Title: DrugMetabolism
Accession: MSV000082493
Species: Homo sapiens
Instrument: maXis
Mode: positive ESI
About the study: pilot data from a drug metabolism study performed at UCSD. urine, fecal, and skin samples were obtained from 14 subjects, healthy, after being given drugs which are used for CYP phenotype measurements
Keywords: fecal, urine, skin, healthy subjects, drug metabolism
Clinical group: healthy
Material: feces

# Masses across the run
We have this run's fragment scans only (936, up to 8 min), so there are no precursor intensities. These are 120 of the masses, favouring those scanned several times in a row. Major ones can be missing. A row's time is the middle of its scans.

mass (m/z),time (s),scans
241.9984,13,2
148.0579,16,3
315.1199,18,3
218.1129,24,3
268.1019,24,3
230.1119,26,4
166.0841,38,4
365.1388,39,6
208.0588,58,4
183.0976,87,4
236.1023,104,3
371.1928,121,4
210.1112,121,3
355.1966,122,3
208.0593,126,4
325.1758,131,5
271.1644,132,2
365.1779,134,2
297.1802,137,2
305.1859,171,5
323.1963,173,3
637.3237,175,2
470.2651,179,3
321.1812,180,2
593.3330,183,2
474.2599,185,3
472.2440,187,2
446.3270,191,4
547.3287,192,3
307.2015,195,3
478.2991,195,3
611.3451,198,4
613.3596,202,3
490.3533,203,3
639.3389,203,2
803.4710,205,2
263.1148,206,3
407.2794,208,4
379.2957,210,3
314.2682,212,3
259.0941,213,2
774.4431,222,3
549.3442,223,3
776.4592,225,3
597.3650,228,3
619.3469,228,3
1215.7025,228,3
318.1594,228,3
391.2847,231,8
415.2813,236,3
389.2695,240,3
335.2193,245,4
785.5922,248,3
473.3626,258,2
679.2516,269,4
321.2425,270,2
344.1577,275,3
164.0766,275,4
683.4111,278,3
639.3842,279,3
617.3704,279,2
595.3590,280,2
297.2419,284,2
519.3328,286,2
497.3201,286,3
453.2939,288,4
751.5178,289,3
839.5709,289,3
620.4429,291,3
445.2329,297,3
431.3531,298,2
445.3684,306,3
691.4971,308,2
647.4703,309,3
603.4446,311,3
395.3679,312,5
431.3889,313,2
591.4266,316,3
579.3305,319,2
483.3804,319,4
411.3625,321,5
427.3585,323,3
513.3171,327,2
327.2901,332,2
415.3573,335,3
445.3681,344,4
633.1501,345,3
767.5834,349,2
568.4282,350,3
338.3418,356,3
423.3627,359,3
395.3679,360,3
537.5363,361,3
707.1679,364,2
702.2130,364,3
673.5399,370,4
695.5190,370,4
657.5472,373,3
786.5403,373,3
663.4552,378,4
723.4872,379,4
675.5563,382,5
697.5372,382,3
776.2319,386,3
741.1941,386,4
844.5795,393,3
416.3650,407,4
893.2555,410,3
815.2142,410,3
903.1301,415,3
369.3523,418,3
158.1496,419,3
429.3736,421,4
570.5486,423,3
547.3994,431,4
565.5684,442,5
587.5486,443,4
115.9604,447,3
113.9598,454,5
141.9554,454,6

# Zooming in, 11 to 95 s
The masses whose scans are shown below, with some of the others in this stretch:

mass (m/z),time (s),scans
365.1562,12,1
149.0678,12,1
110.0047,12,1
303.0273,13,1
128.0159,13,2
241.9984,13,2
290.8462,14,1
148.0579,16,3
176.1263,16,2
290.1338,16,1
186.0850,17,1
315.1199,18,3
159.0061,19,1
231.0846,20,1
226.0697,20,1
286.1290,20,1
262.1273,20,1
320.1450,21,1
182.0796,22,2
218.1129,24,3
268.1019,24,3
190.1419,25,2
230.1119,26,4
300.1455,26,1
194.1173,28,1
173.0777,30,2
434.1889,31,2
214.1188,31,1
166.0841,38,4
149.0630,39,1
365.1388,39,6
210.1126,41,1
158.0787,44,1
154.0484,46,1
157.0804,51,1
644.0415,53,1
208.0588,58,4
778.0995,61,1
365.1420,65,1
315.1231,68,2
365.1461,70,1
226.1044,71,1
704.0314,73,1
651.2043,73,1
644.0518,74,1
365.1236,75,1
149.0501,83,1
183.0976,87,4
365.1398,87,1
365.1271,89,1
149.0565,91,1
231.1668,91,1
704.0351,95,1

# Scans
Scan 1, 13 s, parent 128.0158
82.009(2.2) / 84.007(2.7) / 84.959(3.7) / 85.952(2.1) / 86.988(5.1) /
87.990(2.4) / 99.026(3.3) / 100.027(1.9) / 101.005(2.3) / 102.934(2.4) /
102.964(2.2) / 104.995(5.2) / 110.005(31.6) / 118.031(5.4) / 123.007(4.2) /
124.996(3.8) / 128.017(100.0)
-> Fragments: 110.005 C5H4NS+, 86.988 C3H3OS+. Tentatively Pyrithione, On1ccccc1=S (C5H5NOS, [M+H]+).
Chance of each structure for C5H5NOS [M+H]+:
  Pyrithione, On1ccccc1=S, p=50%
  5-sulfanyl-1H-pyridin-2-one, O=c1ccc(S)c[nH]1, p=7%
  3-hydroxy-1H-pyridine-2-thione, Oc1ccc[nH]c1=S, p=5%
  4-sulfanyl-1H-pyridin-2-one, O=c1cc(S)cc[nH]1, p=4%
  other, p=34%

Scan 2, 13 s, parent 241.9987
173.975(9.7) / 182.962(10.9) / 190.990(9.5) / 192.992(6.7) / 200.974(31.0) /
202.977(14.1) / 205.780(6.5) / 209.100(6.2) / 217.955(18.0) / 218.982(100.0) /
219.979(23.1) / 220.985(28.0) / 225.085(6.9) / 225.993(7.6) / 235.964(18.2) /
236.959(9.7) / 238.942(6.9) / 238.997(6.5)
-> Likely inorganic or metal-containing ion.

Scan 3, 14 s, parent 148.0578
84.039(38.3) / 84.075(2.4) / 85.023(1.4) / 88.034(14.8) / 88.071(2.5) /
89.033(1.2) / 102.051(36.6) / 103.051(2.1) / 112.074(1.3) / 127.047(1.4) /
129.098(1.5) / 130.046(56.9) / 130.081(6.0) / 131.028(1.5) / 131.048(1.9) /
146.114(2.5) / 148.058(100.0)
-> Tentative composition C3H11NNaO4+. This ion alone may not settle the call.

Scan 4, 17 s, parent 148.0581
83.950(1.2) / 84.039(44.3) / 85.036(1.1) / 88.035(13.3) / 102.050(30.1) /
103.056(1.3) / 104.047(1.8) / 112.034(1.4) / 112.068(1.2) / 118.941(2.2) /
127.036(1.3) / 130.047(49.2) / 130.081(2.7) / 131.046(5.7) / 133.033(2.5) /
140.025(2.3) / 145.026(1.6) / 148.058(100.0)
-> Composition C3H11NNaO4+; not identified further. This ion alone may not settle the call.

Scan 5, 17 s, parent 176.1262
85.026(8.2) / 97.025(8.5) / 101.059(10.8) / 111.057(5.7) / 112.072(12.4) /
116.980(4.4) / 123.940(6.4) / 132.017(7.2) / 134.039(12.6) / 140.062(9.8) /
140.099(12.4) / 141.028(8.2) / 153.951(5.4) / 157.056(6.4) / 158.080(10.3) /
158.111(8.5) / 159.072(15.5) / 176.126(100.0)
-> Tentative composition C8H18NO3+. This scan alone may not settle the call.

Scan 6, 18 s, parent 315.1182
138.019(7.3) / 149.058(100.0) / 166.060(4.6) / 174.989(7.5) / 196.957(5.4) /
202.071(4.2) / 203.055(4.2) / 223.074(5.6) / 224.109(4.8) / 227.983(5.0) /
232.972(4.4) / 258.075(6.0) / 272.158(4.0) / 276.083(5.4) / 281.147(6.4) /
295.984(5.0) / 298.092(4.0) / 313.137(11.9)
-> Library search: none. Tentative formulas, best first: C14H23N2O2S2+ 0.09.

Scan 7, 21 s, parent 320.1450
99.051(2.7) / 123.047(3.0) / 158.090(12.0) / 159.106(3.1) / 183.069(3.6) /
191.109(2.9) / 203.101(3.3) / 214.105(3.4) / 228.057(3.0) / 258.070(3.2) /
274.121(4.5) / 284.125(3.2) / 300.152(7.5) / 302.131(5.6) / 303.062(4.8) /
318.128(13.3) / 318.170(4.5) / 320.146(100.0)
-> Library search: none. No confident formula. Losses from the precursor: 2 H2O to 284.125, C6H10O5 to 158.090.

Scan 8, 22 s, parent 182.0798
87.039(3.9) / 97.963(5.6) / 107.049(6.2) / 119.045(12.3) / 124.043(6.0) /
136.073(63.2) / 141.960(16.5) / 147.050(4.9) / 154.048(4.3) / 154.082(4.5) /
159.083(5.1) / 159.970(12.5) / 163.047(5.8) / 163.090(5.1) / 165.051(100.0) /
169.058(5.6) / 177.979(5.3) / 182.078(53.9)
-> Tentative composition C9H12NO3+.

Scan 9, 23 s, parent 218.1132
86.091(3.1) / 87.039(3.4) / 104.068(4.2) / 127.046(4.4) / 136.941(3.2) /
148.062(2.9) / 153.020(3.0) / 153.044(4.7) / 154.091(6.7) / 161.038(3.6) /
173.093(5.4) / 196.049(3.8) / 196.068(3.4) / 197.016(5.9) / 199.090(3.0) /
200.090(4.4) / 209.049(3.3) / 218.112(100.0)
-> Composition C8H16N3O4+; not identified further. This scan alone may not settle the call.

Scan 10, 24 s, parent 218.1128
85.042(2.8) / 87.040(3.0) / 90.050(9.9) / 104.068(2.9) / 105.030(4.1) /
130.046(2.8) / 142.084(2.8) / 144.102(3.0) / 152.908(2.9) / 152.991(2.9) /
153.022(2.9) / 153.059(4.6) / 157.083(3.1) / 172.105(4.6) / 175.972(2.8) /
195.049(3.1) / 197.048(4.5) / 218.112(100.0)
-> Composition C8H16N3O4+; not identified further. This scan alone may not settle the call.

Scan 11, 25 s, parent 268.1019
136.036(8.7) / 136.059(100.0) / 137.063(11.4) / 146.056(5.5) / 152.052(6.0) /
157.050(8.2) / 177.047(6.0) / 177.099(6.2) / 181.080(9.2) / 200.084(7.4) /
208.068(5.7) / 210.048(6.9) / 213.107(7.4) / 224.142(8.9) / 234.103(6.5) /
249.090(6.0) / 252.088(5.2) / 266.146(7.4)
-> Tentatively Adenosine, Nc1ncnc2c1ncn2C1OC(CO)C(O)C1O or a related isomer (C10H13N5O4, [M+H]+). This scan alone may not settle the call.
Chance of each structure for C10H13N5O4 [M+H]+:
  Adenosine, Nc1ncnc2c1ncn2C1OC(CO)C(O)C1O, p=27%
  other, p=73%

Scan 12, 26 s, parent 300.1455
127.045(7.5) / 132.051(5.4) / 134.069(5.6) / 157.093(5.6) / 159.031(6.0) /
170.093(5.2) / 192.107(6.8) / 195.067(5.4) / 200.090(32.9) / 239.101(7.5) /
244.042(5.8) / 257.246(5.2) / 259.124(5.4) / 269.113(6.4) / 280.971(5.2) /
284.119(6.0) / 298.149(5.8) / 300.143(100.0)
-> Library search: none. No confident formula.

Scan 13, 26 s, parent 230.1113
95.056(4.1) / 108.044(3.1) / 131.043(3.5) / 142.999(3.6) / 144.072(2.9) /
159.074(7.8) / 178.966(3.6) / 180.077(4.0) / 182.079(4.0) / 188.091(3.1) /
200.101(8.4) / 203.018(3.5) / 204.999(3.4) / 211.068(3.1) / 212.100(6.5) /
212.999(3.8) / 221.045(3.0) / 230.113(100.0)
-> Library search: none. No confident formula. Losses from the precursor: H2O to 212.100, CH2O to 200.101.

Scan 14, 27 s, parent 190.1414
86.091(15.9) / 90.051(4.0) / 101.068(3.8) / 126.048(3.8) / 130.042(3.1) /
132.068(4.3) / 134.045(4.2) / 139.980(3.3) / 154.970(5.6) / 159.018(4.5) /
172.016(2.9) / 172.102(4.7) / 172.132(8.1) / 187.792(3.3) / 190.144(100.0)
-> Tentative composition C9H20NO3+. This scan alone may not settle the call.

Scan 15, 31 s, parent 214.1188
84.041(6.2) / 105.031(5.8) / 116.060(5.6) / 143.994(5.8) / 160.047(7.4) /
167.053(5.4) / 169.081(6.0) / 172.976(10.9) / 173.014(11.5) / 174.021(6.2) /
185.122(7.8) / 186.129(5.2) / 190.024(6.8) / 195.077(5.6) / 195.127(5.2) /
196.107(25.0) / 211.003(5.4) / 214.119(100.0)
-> Peaks explained: 196.107 C9H14N3O2+, 105.031 C2H5N2O3+. Tentative composition C9H16N3O3+.

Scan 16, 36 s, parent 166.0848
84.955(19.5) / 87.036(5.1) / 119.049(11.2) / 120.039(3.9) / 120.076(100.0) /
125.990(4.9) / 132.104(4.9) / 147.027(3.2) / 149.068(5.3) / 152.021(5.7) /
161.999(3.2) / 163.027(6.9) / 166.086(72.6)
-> Composition C9H12NO2+; not identified further. This scan alone may not settle the call.

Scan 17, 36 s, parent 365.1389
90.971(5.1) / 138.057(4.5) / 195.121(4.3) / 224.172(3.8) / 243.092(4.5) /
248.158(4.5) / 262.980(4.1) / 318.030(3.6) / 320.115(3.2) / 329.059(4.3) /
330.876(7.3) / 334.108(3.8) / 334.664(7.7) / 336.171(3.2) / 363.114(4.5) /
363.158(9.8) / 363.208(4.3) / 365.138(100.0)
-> Composition C20H22NaO5+; not identified further. This ion alone may not settle the call.

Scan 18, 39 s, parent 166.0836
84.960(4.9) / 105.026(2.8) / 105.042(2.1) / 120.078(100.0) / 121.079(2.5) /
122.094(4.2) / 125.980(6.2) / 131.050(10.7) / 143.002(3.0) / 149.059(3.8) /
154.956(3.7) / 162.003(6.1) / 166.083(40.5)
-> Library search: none. Tentative formulas, best first: C4H12N3O4+ 0.28. Losses from the precursor: CH2O2 to 120.078.

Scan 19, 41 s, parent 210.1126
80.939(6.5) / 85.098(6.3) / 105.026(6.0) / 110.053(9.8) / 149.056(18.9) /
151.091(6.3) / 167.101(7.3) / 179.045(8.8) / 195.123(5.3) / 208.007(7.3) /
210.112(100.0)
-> Tentative composition C11H16NO3+. This scan alone may not settle the call.

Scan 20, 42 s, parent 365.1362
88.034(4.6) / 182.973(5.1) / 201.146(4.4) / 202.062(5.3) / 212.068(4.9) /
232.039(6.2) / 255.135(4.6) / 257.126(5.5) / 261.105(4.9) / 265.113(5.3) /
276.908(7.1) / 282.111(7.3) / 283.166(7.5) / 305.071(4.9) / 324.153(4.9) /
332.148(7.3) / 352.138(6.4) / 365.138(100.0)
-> Tentative composition C20H22NaO5+. This ion alone may not settle the call.

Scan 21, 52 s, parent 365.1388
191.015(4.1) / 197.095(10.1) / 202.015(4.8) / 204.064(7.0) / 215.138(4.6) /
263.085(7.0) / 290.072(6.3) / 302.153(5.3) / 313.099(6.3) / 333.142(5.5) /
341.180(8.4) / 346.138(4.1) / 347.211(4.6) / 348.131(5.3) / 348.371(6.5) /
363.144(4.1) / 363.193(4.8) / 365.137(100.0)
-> Tentative composition C20H22NaO5+. This ion alone may not settle the call.

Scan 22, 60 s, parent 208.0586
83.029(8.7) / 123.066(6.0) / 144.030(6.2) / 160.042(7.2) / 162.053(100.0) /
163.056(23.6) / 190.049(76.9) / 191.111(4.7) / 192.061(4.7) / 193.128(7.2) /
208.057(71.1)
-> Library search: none. Tentative formulas, best first: C10H10NO4+ 0.86; C8H11NNaO4+ 0.09. Top candidate: [M+H]+ of C10H9NO4. If C10H10NO4+: assigned product ions: 190.049 C10H8NO3+, 162.053 C9H8NO2+, 144.030 C5H6NO4+. Losses from the precursor: H2O to 190.049, CH2O2 to 162.053.

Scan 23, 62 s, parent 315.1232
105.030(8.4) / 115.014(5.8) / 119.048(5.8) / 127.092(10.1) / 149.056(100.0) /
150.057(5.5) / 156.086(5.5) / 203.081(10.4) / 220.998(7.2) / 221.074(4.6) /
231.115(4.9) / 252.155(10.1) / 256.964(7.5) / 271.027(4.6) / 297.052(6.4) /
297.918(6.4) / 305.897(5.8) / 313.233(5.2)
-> Composition C18H19O5+; not identified further. This scan alone may not settle the call. Much of the strong signal is not assigned to this ion.

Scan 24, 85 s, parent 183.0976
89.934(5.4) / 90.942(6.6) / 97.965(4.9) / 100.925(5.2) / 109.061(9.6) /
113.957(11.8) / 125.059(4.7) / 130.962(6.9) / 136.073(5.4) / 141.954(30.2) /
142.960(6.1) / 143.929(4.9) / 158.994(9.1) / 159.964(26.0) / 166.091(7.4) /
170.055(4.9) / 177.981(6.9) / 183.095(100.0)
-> Likely inorganic or metal-containing ion. This scan alone may not settle the call.

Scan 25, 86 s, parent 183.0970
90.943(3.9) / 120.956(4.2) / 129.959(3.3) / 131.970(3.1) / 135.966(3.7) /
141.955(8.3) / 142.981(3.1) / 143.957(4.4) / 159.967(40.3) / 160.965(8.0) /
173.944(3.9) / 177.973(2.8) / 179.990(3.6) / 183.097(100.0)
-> Likely inorganic or metal-containing ion. This scan alone may not settle the call.

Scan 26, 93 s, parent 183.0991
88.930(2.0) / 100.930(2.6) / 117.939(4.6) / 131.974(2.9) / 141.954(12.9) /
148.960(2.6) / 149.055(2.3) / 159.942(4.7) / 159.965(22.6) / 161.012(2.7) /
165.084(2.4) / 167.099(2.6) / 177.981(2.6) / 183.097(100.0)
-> Likely inorganic or metal-containing ion. This scan alone may not settle the call.

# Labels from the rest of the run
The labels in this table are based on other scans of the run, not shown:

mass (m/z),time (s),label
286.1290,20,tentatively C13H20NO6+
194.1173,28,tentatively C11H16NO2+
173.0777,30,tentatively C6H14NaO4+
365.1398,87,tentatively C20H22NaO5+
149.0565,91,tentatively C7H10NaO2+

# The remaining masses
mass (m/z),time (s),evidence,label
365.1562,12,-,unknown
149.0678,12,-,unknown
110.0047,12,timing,probably [M+H-H2O]+ of the molecule that gives 128.0159 (tentatively Pyrithione)
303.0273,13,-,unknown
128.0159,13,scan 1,"tentatively Pyrithione, C5H5NOS [M+H]+"
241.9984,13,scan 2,probably an inorganic or metal-containing ion
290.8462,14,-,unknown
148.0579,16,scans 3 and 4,tentatively C3H11NNaO4+
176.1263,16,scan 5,tentatively C8H18NO3+
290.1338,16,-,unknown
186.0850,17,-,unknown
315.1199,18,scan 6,unknown
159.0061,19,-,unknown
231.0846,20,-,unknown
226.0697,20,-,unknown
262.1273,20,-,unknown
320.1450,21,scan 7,unknown
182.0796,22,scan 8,tentatively C9H12NO3+
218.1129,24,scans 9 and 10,probably C8H16N3O4+
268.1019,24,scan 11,"tentatively Adenosine or an isomer, C10H13N5O4 [M+H]+"
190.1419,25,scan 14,tentatively C9H20NO3+
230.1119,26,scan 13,unknown
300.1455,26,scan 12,unknown
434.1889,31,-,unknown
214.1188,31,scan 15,tentatively C9H16N3O3+
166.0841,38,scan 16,probably C9H12NO2+
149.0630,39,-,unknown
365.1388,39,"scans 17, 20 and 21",probably C20H22NaO5+
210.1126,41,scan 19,tentatively C11H16NO3+
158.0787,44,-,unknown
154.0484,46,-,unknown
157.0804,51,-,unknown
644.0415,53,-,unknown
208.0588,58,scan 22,unknown
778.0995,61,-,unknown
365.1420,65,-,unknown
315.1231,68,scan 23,probably C18H19O5+ (the spectrum may be mixed)
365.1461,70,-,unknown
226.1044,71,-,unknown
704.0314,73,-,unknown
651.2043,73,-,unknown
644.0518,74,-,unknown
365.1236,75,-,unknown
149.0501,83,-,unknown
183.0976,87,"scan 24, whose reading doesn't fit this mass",unknown
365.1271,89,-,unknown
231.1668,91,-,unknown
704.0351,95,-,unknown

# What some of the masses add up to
- At 13 s, 2 masses probably come from one molecule, tentatively Pyrithione (C5H5NOS): 128.0159 [M+H]+ and 110.0047 [M+H-H2O]+.